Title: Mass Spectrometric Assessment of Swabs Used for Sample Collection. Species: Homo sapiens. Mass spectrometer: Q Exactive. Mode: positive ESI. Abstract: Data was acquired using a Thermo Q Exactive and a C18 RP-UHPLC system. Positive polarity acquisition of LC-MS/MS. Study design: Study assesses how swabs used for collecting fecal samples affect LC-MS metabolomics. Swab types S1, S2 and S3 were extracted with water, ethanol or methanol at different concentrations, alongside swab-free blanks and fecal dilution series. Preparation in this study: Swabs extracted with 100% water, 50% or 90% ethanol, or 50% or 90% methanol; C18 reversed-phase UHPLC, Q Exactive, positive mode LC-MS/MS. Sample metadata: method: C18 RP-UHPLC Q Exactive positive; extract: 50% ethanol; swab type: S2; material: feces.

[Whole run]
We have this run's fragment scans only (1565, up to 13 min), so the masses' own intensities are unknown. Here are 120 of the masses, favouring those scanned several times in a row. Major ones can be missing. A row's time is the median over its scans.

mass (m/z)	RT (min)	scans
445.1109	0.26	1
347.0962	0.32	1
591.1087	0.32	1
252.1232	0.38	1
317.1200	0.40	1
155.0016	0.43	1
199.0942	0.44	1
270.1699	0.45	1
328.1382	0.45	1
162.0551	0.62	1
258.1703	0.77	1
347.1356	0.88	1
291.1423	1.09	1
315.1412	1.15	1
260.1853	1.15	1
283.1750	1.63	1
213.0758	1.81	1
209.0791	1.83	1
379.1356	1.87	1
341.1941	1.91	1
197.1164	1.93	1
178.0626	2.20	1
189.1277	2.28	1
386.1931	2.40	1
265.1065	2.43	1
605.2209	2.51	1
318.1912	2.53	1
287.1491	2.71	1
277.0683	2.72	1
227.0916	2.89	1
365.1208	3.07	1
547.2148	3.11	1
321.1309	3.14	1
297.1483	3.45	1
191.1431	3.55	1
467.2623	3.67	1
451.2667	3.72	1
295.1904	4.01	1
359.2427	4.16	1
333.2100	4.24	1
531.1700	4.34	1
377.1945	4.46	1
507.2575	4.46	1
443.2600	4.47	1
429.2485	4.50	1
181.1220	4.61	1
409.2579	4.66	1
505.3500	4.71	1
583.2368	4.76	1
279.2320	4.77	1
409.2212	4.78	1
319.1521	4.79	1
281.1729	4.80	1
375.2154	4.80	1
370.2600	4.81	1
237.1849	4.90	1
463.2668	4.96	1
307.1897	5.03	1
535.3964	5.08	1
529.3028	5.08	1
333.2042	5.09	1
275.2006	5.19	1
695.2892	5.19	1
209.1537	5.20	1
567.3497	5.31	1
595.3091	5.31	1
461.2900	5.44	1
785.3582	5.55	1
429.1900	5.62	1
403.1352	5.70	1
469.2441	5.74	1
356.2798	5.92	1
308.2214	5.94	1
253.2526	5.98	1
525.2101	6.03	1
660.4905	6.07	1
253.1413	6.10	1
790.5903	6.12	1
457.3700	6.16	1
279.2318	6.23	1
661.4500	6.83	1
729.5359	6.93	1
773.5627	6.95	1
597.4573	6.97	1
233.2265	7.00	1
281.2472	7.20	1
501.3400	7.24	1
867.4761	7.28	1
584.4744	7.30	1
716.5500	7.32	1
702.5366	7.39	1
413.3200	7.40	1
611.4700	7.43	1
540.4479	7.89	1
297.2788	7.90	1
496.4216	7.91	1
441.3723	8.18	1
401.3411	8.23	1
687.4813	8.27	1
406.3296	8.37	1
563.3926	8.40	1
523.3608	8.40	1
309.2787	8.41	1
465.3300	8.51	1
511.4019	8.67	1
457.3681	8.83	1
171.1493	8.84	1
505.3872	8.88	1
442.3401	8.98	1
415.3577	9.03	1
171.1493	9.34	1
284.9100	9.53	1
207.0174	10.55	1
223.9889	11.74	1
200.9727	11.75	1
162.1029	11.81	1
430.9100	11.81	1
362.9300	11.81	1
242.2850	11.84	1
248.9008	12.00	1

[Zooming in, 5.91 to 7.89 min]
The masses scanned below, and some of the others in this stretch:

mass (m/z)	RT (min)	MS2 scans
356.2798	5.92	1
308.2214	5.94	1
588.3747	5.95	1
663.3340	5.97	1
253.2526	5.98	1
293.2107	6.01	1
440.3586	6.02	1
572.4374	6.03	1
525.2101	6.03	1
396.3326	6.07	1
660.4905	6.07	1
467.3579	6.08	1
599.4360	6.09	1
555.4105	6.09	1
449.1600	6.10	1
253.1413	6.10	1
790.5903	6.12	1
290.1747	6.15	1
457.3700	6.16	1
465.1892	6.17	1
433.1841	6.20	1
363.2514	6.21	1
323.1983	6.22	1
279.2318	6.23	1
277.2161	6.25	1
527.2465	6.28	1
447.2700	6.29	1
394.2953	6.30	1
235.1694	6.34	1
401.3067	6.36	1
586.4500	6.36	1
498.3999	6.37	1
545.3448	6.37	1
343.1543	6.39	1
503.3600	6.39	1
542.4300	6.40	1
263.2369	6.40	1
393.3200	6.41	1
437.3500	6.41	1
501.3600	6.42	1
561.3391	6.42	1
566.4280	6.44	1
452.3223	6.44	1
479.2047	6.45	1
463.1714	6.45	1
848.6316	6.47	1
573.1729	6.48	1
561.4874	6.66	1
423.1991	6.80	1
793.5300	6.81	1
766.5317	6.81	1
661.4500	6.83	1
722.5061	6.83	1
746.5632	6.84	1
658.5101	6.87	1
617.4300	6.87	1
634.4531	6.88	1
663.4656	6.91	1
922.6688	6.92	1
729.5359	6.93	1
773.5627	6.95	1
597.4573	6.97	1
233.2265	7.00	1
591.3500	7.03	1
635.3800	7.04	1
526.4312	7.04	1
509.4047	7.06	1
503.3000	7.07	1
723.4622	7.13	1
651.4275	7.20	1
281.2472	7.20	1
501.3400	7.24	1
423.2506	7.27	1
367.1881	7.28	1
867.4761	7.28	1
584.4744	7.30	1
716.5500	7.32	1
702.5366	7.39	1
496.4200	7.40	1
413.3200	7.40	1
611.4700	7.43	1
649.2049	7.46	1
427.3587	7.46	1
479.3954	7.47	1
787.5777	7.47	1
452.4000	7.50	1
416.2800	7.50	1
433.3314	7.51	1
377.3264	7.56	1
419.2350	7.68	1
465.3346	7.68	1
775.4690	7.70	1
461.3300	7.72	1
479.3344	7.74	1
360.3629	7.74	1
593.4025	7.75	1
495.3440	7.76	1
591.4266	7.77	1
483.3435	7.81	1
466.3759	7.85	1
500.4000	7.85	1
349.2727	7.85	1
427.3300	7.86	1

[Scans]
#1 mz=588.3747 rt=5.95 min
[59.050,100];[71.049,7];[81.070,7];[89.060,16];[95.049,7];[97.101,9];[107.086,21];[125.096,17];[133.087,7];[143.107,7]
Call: Likely formula C30H50O10 ([M+NH4]+, ion C30H54NO10+).
Peak formulas, by exact mass:
- 143.107 C8H15O2+
- 133.087 C6H13O3+
- 125.096 C8H13O+
- 107.086 C8H11+
- 97.101 C7H13+
- 95.049 C6H7O+
- 89.060 C4H9O2+
- 81.070 C6H9+
- 71.049 C4H7O+
- 59.050 C3H7O+

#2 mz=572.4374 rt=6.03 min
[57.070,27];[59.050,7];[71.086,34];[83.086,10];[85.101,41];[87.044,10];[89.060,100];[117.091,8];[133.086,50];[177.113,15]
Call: [M+NH4]+ of C28H58O10; a weak lead is CCCCCCCCCCOCCOCCOCCOCCOCCOCCOCCOCCOCCO or something close to it.
Peak formulas, by exact mass:
- 177.113 C8H17O4+
- 133.086 C6H13O3+
- 117.091 C6H13O2+
- 89.060 C4H9O2+
- 87.044 C4H7O2+
- 85.101 C6H13+
- 83.086 C6H11+
- 71.086 C5H11+
- 59.050 C3H7O+
- 57.070 C4H9+

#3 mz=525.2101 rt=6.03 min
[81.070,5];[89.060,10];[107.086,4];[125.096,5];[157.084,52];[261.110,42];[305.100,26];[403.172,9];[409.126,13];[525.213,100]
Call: Likely formula C27H34O9 ([M+Na]+, ion C27H34NaO9+).
Peak formulas, by exact mass:
- 525.213 C27H34NaO9+ (precursor)
- 409.126 C21H22NaO7+
- 403.172 C20H28NaO7+
- 305.100 C14H18NaO6+
- 261.110 C13H18NaO4+
- 157.084 C6H14NaO3+
- 125.096 C8H13O+
- 107.086 C8H11+
- 89.060 C4H9O2+
- 81.070 C6H9+

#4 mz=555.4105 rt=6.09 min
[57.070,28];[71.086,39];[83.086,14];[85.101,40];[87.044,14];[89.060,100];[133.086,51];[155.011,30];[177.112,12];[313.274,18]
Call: Appears at about the same time as scan 2, and the two masses fit one molecule, C28H58O10, as [M+NH4]+ there and [M+H]+ here. That would make the ion C28H59O10+.
Peak formulas, by exact mass:
- 177.112 C8H17O4+
- 133.086 C6H13O3+
- 89.060 C4H9O2+
- 87.044 C4H7O2+
- 85.101 C6H13+
- 83.086 C6H11+
- 71.086 C5H11+
- 57.070 C4H9+
Chance of each structure for C28H58O10 [M+H]+:
- CCCCCCCCCCOCCOCCOCCOCCOCCOCCOCCOCCOCCO: 0.52
- CC(C)CCCCCCCOCCOCCOCCOCCOCCOCCOCCOCCOCCO: 0.06
- other: 0.42

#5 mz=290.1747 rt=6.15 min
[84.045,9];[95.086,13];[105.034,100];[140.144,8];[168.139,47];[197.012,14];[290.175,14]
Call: The ion is C17H24NO3+.
Peak formulas, by exact mass:
- 290.175 C17H24NO3+ (precursor)
- 168.139 C10H18NO+
- 140.144 C9H18N+
- 105.034 C7H5O+
- 95.086 C7H11+
- 84.045 C4H6NO+

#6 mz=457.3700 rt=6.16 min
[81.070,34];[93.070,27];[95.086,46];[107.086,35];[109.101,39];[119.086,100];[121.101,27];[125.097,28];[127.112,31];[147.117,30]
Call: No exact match. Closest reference: Protopanaxadiol, CC(C)=CCCC(C)(O)C1CCC2(C)C1C(O)CC1C3(C)CCC(O)C(C)(C)C3CCC12C ([M+H-H2O]+ 443.3884), shifted by +13.9793 (+O -H2). Ion formula C30H49O3+. The formula is firmer than the structure.
Peak formulas, by exact mass:
- 147.117 C11H15+
- 125.097 C8H13O+
- 121.101 C9H13+
- 119.086 C9H11+
- 109.101 C8H13+
- 107.086 C8H11+
- 95.086 C7H11+
- 93.070 C7H9+
- 81.070 C6H9+

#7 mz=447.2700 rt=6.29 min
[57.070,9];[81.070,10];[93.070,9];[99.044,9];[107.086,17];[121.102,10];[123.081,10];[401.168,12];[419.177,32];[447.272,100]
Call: By mass alone: 123.081 C8H11O+, 121.102 C9H13+, 107.086 C8H11+, 99.044 C5H7O2+, 93.070 C7H9+, 81.070 C6H9+, 57.070 C4H9+.

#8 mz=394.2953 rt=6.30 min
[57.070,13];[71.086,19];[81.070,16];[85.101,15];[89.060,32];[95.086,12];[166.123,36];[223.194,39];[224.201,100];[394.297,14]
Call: Best ion formula, uncertain: C23H40NO4+.
Peak formulas, by exact mass:
- 394.297 C23H40NO4+ (precursor)
- 224.201 C14H26NO+
- 166.123 C10H16NO+
- 95.086 C7H11+
- 85.101 C6H13+
- 81.070 C6H9+
- 71.086 C5H11+
- 57.070 C4H9+

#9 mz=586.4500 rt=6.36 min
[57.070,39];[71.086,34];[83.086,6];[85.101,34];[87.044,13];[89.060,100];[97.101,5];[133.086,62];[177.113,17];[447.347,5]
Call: [M+NH4]+ of C29H60O10; a weak lead is CCCCCCCCCCCOCCOCCOCCOCCOCCOCCOCCOCCOCCO or something close to it.
Peak formulas, by exact mass:
- 177.113 C8H17O4+
- 133.086 C6H13O3+
- 97.101 C7H13+
- 89.060 C4H9O2+
- 87.044 C4H7O2+
- 85.101 C6H13+
- 83.086 C6H11+
- 71.086 C5H11+
- 57.070 C4H9+

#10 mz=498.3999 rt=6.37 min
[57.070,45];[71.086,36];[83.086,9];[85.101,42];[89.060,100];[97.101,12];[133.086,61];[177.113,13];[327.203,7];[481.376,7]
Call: [M+NH4]+ of C25H52O8; a weak lead is CCCCCCCCCCCOCCOCCOCCOCCOCCOCCOCCO or something close to it.
Peak formulas, by exact mass:
- 481.376 C25H53O8+ (loss of NH3)
- 327.203 C14H31O8+
- 177.113 C8H17O4+
- 133.086 C6H13O3+
- 97.101 C7H13+
- 89.060 C4H9O2+
- 85.101 C6H13+
- 83.086 C6H11+
- 71.086 C5H11+
- 57.070 C4H9+

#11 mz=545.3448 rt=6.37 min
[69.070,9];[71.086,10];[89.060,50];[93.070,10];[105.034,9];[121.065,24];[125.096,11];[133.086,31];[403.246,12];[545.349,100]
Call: Best ion formula, uncertain: C30H50NaO7+.
Peak formulas, by exact mass:
- 545.349 C30H50NaO7+ (precursor)
- 403.246 C22H36NaO5+
- 125.096 C8H13O+
- 121.065 C8H9O+
- 105.034 C7H5O+
- 93.070 C7H9+
- 71.086 C5H11+
- 69.070 C5H9+

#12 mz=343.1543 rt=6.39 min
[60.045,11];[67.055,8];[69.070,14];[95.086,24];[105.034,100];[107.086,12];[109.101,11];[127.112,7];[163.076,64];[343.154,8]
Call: Likely formula C20H22O5 ([M+H]+, ion C20H23O5+).
Peak formulas, by exact mass:
- 343.154 C20H23O5+ (precursor)
- 163.076 C10H11O2+
- 127.112 C8H15O+
- 109.101 C8H13+
- 107.086 C8H11+
- 105.034 C7H5O+
- 95.086 C7H11+
- 69.070 C5H9+
- 67.055 C5H7+
Chance of each structure for C20H22O5 [M+H]+:
- Di(propylene glycol) dibenzoate, CC(COCC(C)OC(=O)c1ccccc1)OC(=O)c1ccccc1: 0.19
- other: 0.81

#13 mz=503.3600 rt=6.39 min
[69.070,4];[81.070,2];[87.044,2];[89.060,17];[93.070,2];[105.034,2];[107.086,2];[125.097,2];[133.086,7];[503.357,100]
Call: By mass alone: 133.086 C6H13O3+, 125.097 C8H13O+, 107.086 C8H11+, 93.070 C7H9+, 89.060 C4H9O2+, 87.044 C4H7O2+, 81.070 C6H9+, 69.070 C5H9+. Formula candidates: C27H51O8+, score 0.10.

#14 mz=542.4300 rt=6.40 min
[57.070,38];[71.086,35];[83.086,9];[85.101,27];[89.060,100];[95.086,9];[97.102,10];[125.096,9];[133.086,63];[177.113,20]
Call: By mass alone: 133.086 C6H13O3+, 125.096 C8H13O+, 97.102 C7H13+, 95.086 C7H11+, 89.060 C4H9O2+, 85.101 C6H13+, 83.086 C6H11+, 71.086 C5H11+, 57.070 C4H9+.

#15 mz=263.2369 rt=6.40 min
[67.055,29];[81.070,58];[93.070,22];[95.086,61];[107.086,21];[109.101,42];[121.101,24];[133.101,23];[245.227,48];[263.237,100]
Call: The ion is C18H31O+.
Peak formulas, by exact mass:
- 263.237 C18H31O+ (precursor)
- 245.227 C18H29+ (loss of H2O)
- 133.101 C10H13+
- 121.101 C9H13+
- 109.101 C8H13+
- 107.086 C8H11+
- 95.086 C7H11+
- 93.070 C7H9+
- 81.070 C6H9+
- 67.055 C5H7+

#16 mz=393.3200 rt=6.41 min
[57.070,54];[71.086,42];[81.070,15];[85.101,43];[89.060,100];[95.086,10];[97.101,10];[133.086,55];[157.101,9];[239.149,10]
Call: [M+H]+ of C21H44O6; a weak lead is 2-[2-[2-[2-(2-undecoxyethoxy)ethoxy]ethoxy]ethoxy]ethanol, CCCCCCCCCCCOCCOCCOCCOCCOCCO or something close to it.
Peak formulas, by exact mass:
- 239.149 C10H23O6+
- 157.101 C12H13+
- 97.101 C7H13+
- 95.086 C7H11+
- 85.101 C6H13+
- 81.070 C6H9+
- 71.086 C5H11+
- 57.070 C4H9+

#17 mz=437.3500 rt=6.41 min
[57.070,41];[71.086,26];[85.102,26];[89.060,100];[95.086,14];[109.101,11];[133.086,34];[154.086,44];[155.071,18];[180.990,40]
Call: By mass alone: 155.071 C8H11O3+, 154.086 C8H12NO2+, 133.086 C6H13O3+, 109.101 C8H13+, 95.086 C7H11+, 89.060 C4H9O2+, 85.102 C6H13+, 71.086 C5H11+, 57.070 C4H9+.

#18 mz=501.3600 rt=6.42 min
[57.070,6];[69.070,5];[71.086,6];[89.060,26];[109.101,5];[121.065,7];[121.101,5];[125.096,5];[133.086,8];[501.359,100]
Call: By mass alone: 133.086 C6H13O3+, 125.096 C8H13O+, 121.101 C9H13+, 121.065 C8H9O+, 109.101 C8H13+, 89.060 C4H9O2+, 71.086 C5H11+, 69.070 C5H9+, 57.070 C4H9+.

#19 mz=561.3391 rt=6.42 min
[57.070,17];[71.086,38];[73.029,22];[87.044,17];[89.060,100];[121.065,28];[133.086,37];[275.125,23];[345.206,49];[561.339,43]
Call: By mass alone: 133.086 C6H13O3+, 121.065 C8H9O+, 89.060 C4H9O2+, 87.044 C4H7O2+, 73.029 C3H5O2+, 71.086 C5H11+, 57.070 C4H9+. Formula candidates: C30H50NaO8+, score 0.15.

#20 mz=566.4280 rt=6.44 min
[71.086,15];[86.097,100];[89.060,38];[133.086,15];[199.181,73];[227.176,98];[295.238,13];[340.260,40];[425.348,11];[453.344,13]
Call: Likely formula C30H55N5O5 ([M+H]+, ion C30H56N5O5+).
Peak formulas, by exact mass:
- 453.344 C24H45N4O4+
- 425.348 C23H45N4O3+
- 340.260 C18H34N3O3+
- 295.238 C17H31N2O2+
- 227.176 C12H23N2O2+
- 199.181 C11H23N2O+
- 86.097 C5H12N+
- 71.086 C5H11+
Chance of each structure for C30H55N5O5 [M+H]+:
- CC(C)CC1NC(=O)C(CC(C)C)NC(=O)C(CC(C)C)NC(=O)C(CC(C)C)NC(=O)C(CC(C)C)NC1=O: 0.08
- Viscumamide, CCC(C)C1NC(=O)C(CC(C)C)NC(=O)C(C(C)CC)NC(=O)C(CC(C)C)NC(=O)C(CC(C)C)NC1=O: 0.07
- other: 0.85

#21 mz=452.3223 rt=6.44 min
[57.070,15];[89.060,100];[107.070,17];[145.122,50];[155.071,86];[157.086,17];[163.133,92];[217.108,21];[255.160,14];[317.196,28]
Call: Tentatively Bis[2-(2-butoxyethoxy)ethyl] hexandioate, CCCCOCCOCCOC(=O)CCCCC(=O)OCCOCCOCCCC (C22H42O8, [M+NH4]+).
Peak formulas, by exact mass:
- 217.108 C10H17O5+
- 163.133 C8H19O3+
- 157.086 C8H13O3+
- 155.071 C8H11O3+
- 145.122 C8H17O2+
- 107.070 C4H11O3+
- 89.060 C4H9O2+
- 57.070 C4H9+
Chance of each structure for C22H42O8 [M+NH4]+:
- Bis[2-(2-butoxyethoxy)ethyl] hexandioate, CCCCOCCOCCOC(=O)CCCCC(=O)OCCOCCOCCCC: 0.70
- bis[2-(2-butoxyethoxy)ethyl] 2-propylpropanedioate, CCCCOCCOCCOC(=O)C(CCC)C(=O)OCCOCCOCCCC: 0.03
- other: 0.27

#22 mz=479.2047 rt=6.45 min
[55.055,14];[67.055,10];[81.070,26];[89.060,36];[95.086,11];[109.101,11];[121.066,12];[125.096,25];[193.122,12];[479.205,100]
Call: By mass alone: 125.096 C8H13O+, 121.066 C8H9O+, 109.101 C8H13+, 95.086 C7H11+, 89.060 C4H9O2+, 81.070 C6H9+, 67.055 C5H7+, 55.055 C4H7+.

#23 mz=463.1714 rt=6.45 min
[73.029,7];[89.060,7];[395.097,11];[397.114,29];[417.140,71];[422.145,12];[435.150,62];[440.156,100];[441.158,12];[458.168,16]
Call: By mass alone: 89.060 C4H9O2+, 73.029 C3H5O2+.

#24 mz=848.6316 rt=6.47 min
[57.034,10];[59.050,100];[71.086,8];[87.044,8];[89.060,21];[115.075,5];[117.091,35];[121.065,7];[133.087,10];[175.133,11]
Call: [M+NH4]+ of C42H86O15, probably CC(O)COC(C)COC(C)COC(C)COC(C)COC(C)COC(C)COC(C)COC(C)COC(C)COC(C)COC(C)COC(C)COC(C)CO.
Peak formulas, by exact mass:
- 175.133 C9H19O3+
- 133.087 C6H13O3+
- 121.065 C8H9O+
- 117.091 C6H13O2+
- 115.075 C6H11O2+
- 89.060 C4H9O2+ (piece *COC(C)CO)
- 87.044 C4H7O2+
- 71.086 C5H11+
- 59.050 C3H7O+
- 57.034 C3H5O+
Chance of each structure for C42H86O15 [M+NH4]+:
- CC(O)COC(C)COC(C)COC(C)COC(C)COC(C)COC(C)COC(C)COC(C)COC(C)COC(C)COC(C)COC(C)COC(C)CO: 0.77
- other: 0.23

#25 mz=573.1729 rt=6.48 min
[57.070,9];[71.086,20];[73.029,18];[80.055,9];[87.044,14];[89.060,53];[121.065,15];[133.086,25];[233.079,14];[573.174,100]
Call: Likely formula C30H30O10 ([M+Na]+, ion C30H30NaO10+). Another ion of the same compound would help confirm this.
Peak formulas, by exact mass:
- 573.174 C30H30NaO10+ (precursor)
- 233.079 C11H14NaO4+
- 133.086 C6H13O3+
- 121.065 C8H9O+
- 89.060 C4H9O2+
- 87.044 C4H7O2+
- 73.029 C3H5O2+
- 71.086 C5H11+
- 57.070 C4H9+

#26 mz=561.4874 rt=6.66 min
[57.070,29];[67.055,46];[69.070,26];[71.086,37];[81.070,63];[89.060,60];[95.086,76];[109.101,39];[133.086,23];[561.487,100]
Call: Best ion formula, uncertain: C36H65O4+.
Peak formulas, by exact mass:
- 561.487 C36H65O4+ (precursor)
- 109.101 C8H13+
- 95.086 C7H11+
- 81.070 C6H9+
- 71.086 C5H11+
- 69.070 C5H9+
- 67.055 C5H7+
- 57.070 C4H9+

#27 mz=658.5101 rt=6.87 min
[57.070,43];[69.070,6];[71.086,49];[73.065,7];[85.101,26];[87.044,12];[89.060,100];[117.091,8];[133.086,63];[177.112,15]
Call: [M+NH4]+ of C33H68O11; a weak lead is C13-Alcohol-10-ethoxylate, CCCCCCCCCCCCCOCCOCCOCCOCCOCCOCCOCCOCCOCCOCCO or something close to it. Likely class: Organooxygen compounds.
Peak formulas, by exact mass:
- 177.112 C8H17O4+
- 133.086 C6H13O3+
- 117.091 C6H13O2+
- 89.060 C4H9O2+
- 87.044 C4H7O2+
- 85.101 C6H13+
- 73.065 C4H9O+
- 71.086 C5H11+
- 69.070 C5H9+
- 57.070 C4H9+
Chance of each structure for C33H68O11 [M+NH4]+:
- C13-Alcohol-10-ethoxylate, CCCCCCCCCCCCCOCCOCCOCCOCCOCCOCCOCCOCCOCCOCCO: 0.21
- CC(C)CCCCCCCCCCOCCOCCOCCOCCOCCOCCOCCOCCOCCOCCO: 0.04
- other: 0.75

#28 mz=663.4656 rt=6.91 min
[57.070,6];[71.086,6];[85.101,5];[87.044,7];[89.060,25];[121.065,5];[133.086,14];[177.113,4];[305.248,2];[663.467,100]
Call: Appears at about the same time as scan 27, and together they fit one molecule, C33H68O11, as [M+NH4]+ there and [M+Na]+ here. That would make the ion C33H68NaO11+.
Peak formulas, by exact mass:
- 663.467 C33H68NaO11+ (precursor)
- 305.248 C20H33O2+
- 177.113 C8H17O4+
- 133.086 C6H13O3+
- 121.065 C8H9O+
- 89.060 C4H9O2+
- 87.044 C4H7O2+
- 85.101 C6H13+
- 71.086 C5H11+
- 57.070 C4H9+

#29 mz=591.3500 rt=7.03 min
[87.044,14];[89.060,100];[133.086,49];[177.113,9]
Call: By mass alone: 133.086 C6H13O3+, 89.060 C4H9O2+, 87.044 C4H7O2+. Formula candidates: C31H52NaO9+, score 0.55; C28H51N2O11+, score 0.12. If right, neutral C31H52O9, [M+Na]+.

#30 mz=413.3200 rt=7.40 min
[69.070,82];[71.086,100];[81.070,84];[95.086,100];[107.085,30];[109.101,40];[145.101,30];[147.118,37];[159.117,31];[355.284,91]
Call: By mass alone: 159.117 C12H15+, 147.118 C11H15+, 145.101 C11H13+, 109.101 C8H13+, 107.085 C8H11+, 95.086 C7H11+, 81.070 C6H9+, 71.086 C5H11+, 69.070 C5H9+.

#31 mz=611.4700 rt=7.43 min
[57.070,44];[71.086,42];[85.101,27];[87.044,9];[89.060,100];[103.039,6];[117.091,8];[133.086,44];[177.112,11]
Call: [M+H]+ of C32H66O10; a weak lead is CCCCCCCCCCCCCCOCCOCCOCCOCCOCCOCCOCCOCCOCCO or something close to it.
Peak formulas, by exact mass:
- 177.112 C8H17O4+
- 133.086 C6H13O3+
- 117.091 C6H13O2+
- 103.039 C4H7O3+
- 89.060 C4H9O2+
- 87.044 C4H7O2+
- 85.101 C6H13+
- 71.086 C5H11+
- 57.070 C4H9+

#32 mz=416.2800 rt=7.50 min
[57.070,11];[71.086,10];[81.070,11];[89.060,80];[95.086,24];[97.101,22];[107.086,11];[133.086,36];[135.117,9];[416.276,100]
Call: By mass alone: 135.117 C10H15+, 133.086 C6H13O3+, 107.086 C8H11+, 97.101 C7H13+, 95.086 C7H11+, 89.060 C4H9O2+, 81.070 C6H9+, 71.086 C5H11+, 57.070 C4H9+.

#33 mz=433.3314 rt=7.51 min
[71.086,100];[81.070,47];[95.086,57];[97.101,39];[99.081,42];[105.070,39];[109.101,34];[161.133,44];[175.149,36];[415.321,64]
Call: The ion is C27H45O4+.
Peak formulas, by exact mass:
- 415.321 C27H43O3+ (loss of H2O)
- 175.149 C13H19+
- 161.133 C12H17+
- 109.101 C8H13+
- 105.070 C8H9+
- 99.081 C6H11O+
- 97.101 C7H13+
- 95.086 C7H11+
- 81.070 C6H9+
- 71.086 C5H11+

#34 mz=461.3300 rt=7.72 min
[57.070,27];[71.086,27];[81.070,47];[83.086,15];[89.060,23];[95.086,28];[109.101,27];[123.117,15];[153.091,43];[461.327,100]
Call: By mass alone: 123.117 C9H15+, 109.101 C8H13+, 95.086 C7H11+, 89.060 C4H9O2+, 83.086 C6H11+, 81.070 C6H9+, 71.086 C5H11+, 57.070 C4H9+. Formula candidates: C25H49O5S+, score 0.49.

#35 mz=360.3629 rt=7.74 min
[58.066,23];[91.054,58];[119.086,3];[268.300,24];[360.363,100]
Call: The ion is C25H46N+. Likely class: Benzene and substituted derivatives.
Peak formulas, by exact mass:
- 360.363 C25H46N+ (precursor)
- 268.300 C18H38N+ (loss of C7H8)
- 119.086 C9H11+
- 91.054 C7H7+
- 58.066 C3H8N+

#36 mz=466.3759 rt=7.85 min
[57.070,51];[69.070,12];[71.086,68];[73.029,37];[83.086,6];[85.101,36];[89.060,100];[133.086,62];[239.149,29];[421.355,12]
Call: Losses from the precursor: CH3NO to 421.355. By mass alone: 133.086 C6H13O3+, 89.060 C4H9O2+, 85.101 C6H13+, 83.086 C6H11+, 73.029 C3H5O2+, 71.086 C5H11+, 69.070 C5H9+, 57.070 C4H9+. Formula candidates: C24H52NO7+, score 0.32.

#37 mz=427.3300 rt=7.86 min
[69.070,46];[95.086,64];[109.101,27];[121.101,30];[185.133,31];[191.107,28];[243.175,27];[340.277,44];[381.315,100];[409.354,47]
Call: By mass alone: 121.101 C9H13+, 109.101 C8H13+, 95.086 C7H11+, 69.070 C5H9+.

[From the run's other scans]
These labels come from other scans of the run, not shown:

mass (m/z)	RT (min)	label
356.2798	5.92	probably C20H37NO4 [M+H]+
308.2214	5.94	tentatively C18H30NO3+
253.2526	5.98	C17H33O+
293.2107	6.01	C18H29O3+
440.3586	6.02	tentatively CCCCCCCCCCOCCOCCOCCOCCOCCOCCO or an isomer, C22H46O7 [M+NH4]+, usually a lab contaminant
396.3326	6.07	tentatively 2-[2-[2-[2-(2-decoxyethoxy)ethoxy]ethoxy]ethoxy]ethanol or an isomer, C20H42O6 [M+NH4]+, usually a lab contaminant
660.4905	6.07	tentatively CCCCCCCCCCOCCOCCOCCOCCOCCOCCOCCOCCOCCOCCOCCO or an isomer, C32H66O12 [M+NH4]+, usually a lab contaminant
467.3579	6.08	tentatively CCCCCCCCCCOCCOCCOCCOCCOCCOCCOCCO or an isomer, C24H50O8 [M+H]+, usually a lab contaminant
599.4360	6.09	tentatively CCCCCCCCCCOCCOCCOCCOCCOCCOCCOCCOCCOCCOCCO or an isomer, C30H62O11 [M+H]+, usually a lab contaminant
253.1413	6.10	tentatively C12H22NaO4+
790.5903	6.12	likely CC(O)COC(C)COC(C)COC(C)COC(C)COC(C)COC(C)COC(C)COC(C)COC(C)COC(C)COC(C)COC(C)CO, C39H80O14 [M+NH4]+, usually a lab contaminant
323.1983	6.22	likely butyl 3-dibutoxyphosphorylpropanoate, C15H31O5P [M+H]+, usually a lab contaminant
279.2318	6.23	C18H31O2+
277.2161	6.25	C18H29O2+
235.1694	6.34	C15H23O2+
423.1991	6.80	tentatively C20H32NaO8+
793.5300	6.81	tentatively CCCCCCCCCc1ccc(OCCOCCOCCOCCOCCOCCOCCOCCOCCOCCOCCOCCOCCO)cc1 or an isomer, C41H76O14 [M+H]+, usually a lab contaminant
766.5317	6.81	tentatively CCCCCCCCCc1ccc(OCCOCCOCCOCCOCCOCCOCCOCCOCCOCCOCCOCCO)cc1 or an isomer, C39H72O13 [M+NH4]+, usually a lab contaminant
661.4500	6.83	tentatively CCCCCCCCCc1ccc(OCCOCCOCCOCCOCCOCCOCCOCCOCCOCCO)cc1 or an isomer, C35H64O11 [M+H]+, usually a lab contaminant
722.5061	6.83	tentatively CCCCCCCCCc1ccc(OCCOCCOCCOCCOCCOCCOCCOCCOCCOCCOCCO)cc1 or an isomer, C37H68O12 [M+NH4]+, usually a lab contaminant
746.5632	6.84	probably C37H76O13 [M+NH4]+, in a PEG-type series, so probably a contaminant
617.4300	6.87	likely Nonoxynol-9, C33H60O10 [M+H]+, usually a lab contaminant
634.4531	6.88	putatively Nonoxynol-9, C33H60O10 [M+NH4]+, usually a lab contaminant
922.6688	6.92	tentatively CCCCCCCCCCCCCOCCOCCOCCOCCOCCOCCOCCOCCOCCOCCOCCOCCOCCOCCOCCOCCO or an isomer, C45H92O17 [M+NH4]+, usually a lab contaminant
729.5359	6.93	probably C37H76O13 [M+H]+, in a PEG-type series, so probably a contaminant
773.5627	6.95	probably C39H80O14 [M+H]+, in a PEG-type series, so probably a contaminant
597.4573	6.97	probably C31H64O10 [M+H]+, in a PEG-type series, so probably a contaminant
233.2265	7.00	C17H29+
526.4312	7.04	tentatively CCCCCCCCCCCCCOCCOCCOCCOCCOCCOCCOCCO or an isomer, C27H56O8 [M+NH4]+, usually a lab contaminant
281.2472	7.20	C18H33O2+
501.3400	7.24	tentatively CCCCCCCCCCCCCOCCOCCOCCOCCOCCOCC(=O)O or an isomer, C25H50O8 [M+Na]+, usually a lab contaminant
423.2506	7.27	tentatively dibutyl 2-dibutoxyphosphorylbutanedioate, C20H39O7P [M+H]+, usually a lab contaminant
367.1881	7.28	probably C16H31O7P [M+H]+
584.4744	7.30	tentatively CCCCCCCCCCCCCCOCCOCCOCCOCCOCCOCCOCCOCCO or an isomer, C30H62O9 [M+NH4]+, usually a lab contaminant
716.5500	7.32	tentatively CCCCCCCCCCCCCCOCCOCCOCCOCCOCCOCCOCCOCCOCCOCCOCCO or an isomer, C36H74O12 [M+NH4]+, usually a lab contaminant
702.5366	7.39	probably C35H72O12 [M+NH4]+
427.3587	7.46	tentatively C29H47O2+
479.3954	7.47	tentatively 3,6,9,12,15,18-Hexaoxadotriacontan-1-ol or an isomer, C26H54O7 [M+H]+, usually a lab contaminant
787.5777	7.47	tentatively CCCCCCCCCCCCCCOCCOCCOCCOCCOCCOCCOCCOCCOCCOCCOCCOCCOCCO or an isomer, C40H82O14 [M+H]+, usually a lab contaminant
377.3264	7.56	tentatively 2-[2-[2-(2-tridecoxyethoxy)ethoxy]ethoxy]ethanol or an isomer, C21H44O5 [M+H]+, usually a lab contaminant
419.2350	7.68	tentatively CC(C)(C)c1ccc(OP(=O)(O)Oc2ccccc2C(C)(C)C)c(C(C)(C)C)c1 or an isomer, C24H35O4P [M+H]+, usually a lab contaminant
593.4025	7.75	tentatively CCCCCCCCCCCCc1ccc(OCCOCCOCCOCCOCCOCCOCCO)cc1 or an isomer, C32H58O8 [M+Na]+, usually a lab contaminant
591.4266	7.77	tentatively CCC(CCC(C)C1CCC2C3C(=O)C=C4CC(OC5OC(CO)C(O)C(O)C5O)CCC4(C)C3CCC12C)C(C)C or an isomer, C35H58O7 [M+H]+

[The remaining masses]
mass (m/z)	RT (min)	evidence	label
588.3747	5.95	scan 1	probably C30H50O10 [M+NH4]+
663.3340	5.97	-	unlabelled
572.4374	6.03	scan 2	tentatively CCCCCCCCCCOCCOCCOCCOCCOCCOCCOCCOCCOCCO or an isomer, C28H58O10 [M+NH4]+, usually a lab contaminant
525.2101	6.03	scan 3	probably C27H34O9 [M+Na]+
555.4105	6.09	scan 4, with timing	probably [M+H]+ of the molecule that gives 572.4374 (tentatively CCCCCCCCCCOCCOCCOCCOCCOCCOCCOCCOCCOCCO or an isomer), usually a lab contaminant
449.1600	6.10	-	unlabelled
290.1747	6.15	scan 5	C17H24NO3+
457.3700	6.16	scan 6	C30H49O3+
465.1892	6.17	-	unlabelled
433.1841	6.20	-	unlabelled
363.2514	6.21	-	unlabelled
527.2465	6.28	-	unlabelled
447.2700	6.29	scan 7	unlabelled
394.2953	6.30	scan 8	tentatively C23H40NO4+
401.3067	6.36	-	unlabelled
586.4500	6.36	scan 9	tentatively CCCCCCCCCCCOCCOCCOCCOCCOCCOCCOCCOCCOCCO or an isomer, C29H60O10 [M+NH4]+, usually a lab contaminant
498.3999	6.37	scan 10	tentatively CCCCCCCCCCCOCCOCCOCCOCCOCCOCCOCCO or an isomer, C25H52O8 [M+NH4]+, usually a lab contaminant
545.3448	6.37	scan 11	tentatively C30H50NaO7+
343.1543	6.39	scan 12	probably C20H22O5 [M+H]+
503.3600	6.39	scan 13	unlabelled
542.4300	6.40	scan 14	unlabelled
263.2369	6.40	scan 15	C18H31O+
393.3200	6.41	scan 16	tentatively 2-[2-[2-[2-(2-undecoxyethoxy)ethoxy]ethoxy]ethoxy]ethanol or an isomer, C21H44O6 [M+H]+, usually a lab contaminant
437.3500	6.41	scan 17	unlabelled
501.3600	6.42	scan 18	unlabelled
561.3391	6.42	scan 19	unlabelled
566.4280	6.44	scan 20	probably C30H55N5O5 [M+H]+
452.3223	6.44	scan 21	tentatively Bis[2-(2-butoxyethoxy)ethyl] hexandioate, C22H42O8 [M+NH4]+, usually a lab contaminant
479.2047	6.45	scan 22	unlabelled
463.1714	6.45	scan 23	unlabelled
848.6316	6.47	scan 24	likely CC(O)COC(C)COC(C)COC(C)COC(C)COC(C)COC(C)COC(C)COC(C)COC(C)COC(C)COC(C)COC(C)COC(C)CO, C42H86O15 [M+NH4]+, usually a lab contaminant
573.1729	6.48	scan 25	probably C30H30O10 [M+Na]+
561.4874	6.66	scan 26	tentatively C36H65O4+
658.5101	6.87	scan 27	tentatively C13-Alcohol-10-ethoxylate or an isomer, C33H68O11 [M+NH4]+, usually a lab contaminant
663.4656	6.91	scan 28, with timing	probably [M+Na]+ of the molecule that gives 658.5101 (tentatively C13-Alcohol-10-ethoxylate or an isomer), usually a lab contaminant
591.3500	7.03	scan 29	unlabelled
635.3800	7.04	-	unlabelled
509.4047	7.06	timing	probably [M+H]+ of the molecule that gives 526.4312 (tentatively CCCCCCCCCCCCCOCCOCCOCCOCCOCCOCCOCCO or an isomer), usually a lab contaminant
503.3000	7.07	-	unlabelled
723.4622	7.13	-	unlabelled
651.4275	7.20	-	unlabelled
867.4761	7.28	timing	probably [2M+Na]+ of the molecule that gives 423.2506 (tentatively dibutyl 2-dibutoxyphosphorylbutanedioate), usually a lab contaminant
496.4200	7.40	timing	probably [M+NH4]+ of the molecule that gives 479.3954 (tentatively 3,6,9,12,15,18-Hexaoxadotriacontan-1-ol or an isomer), usually a lab contaminant
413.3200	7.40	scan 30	unlabelled
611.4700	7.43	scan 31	tentatively CCCCCCCCCCCCCCOCCOCCOCCOCCOCCOCCOCCOCCOCCO or an isomer, C32H66O10 [M+H]+, usually a lab contaminant
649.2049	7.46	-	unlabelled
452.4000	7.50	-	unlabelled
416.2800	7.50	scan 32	unlabelled
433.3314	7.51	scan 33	C27H45O4+
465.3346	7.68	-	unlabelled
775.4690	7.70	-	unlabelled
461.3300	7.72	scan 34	unlabelled
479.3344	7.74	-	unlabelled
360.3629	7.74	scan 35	C25H46N+
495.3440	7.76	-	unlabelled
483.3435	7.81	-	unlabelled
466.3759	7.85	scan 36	unlabelled
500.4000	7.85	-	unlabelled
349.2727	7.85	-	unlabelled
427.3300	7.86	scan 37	unlabelled

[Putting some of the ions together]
- At 6.03 min, 2 masses probably come from one molecule, tentatively CCCCCCCCCCOCCOCCOCCOCCOCCOCCOCCOCCOCCO or an isomer (C28H58O10), usually a lab contaminant: 572.4374 [M+NH4]+ and 555.4105 [M+H]+.
- At 6.87 min, 2 masses probably come from one molecule, tentatively C13-Alcohol-10-ethoxylate or an isomer (C33H68O11), usually a lab contaminant: 658.5101 [M+NH4]+ and 663.4656 [M+Na]+.
- At 7.04 min, 2 masses probably come from one molecule, tentatively CCCCCCCCCCCCCOCCOCCOCCOCCOCCOCCOCCO or an isomer (C27H56O8), usually a lab contaminant: 526.4312 [M+NH4]+ and 509.4047 [M+H]+.
- At 7.27 min, 2 masses probably come from one molecule, tentatively dibutyl 2-dibutoxyphosphorylbutanedioate (C20H39O7P), usually a lab contaminant: 423.2506 [M+H]+ and 867.4761 [2M+Na]+.
- At 7.47 min, 2 masses probably come from one molecule, tentatively 3,6,9,12,15,18-Hexaoxadotriacontan-1-ol or an isomer (C26H54O7), usually a lab contaminant: 479.3954 [M+H]+ and 496.4200 [M+NH4]+.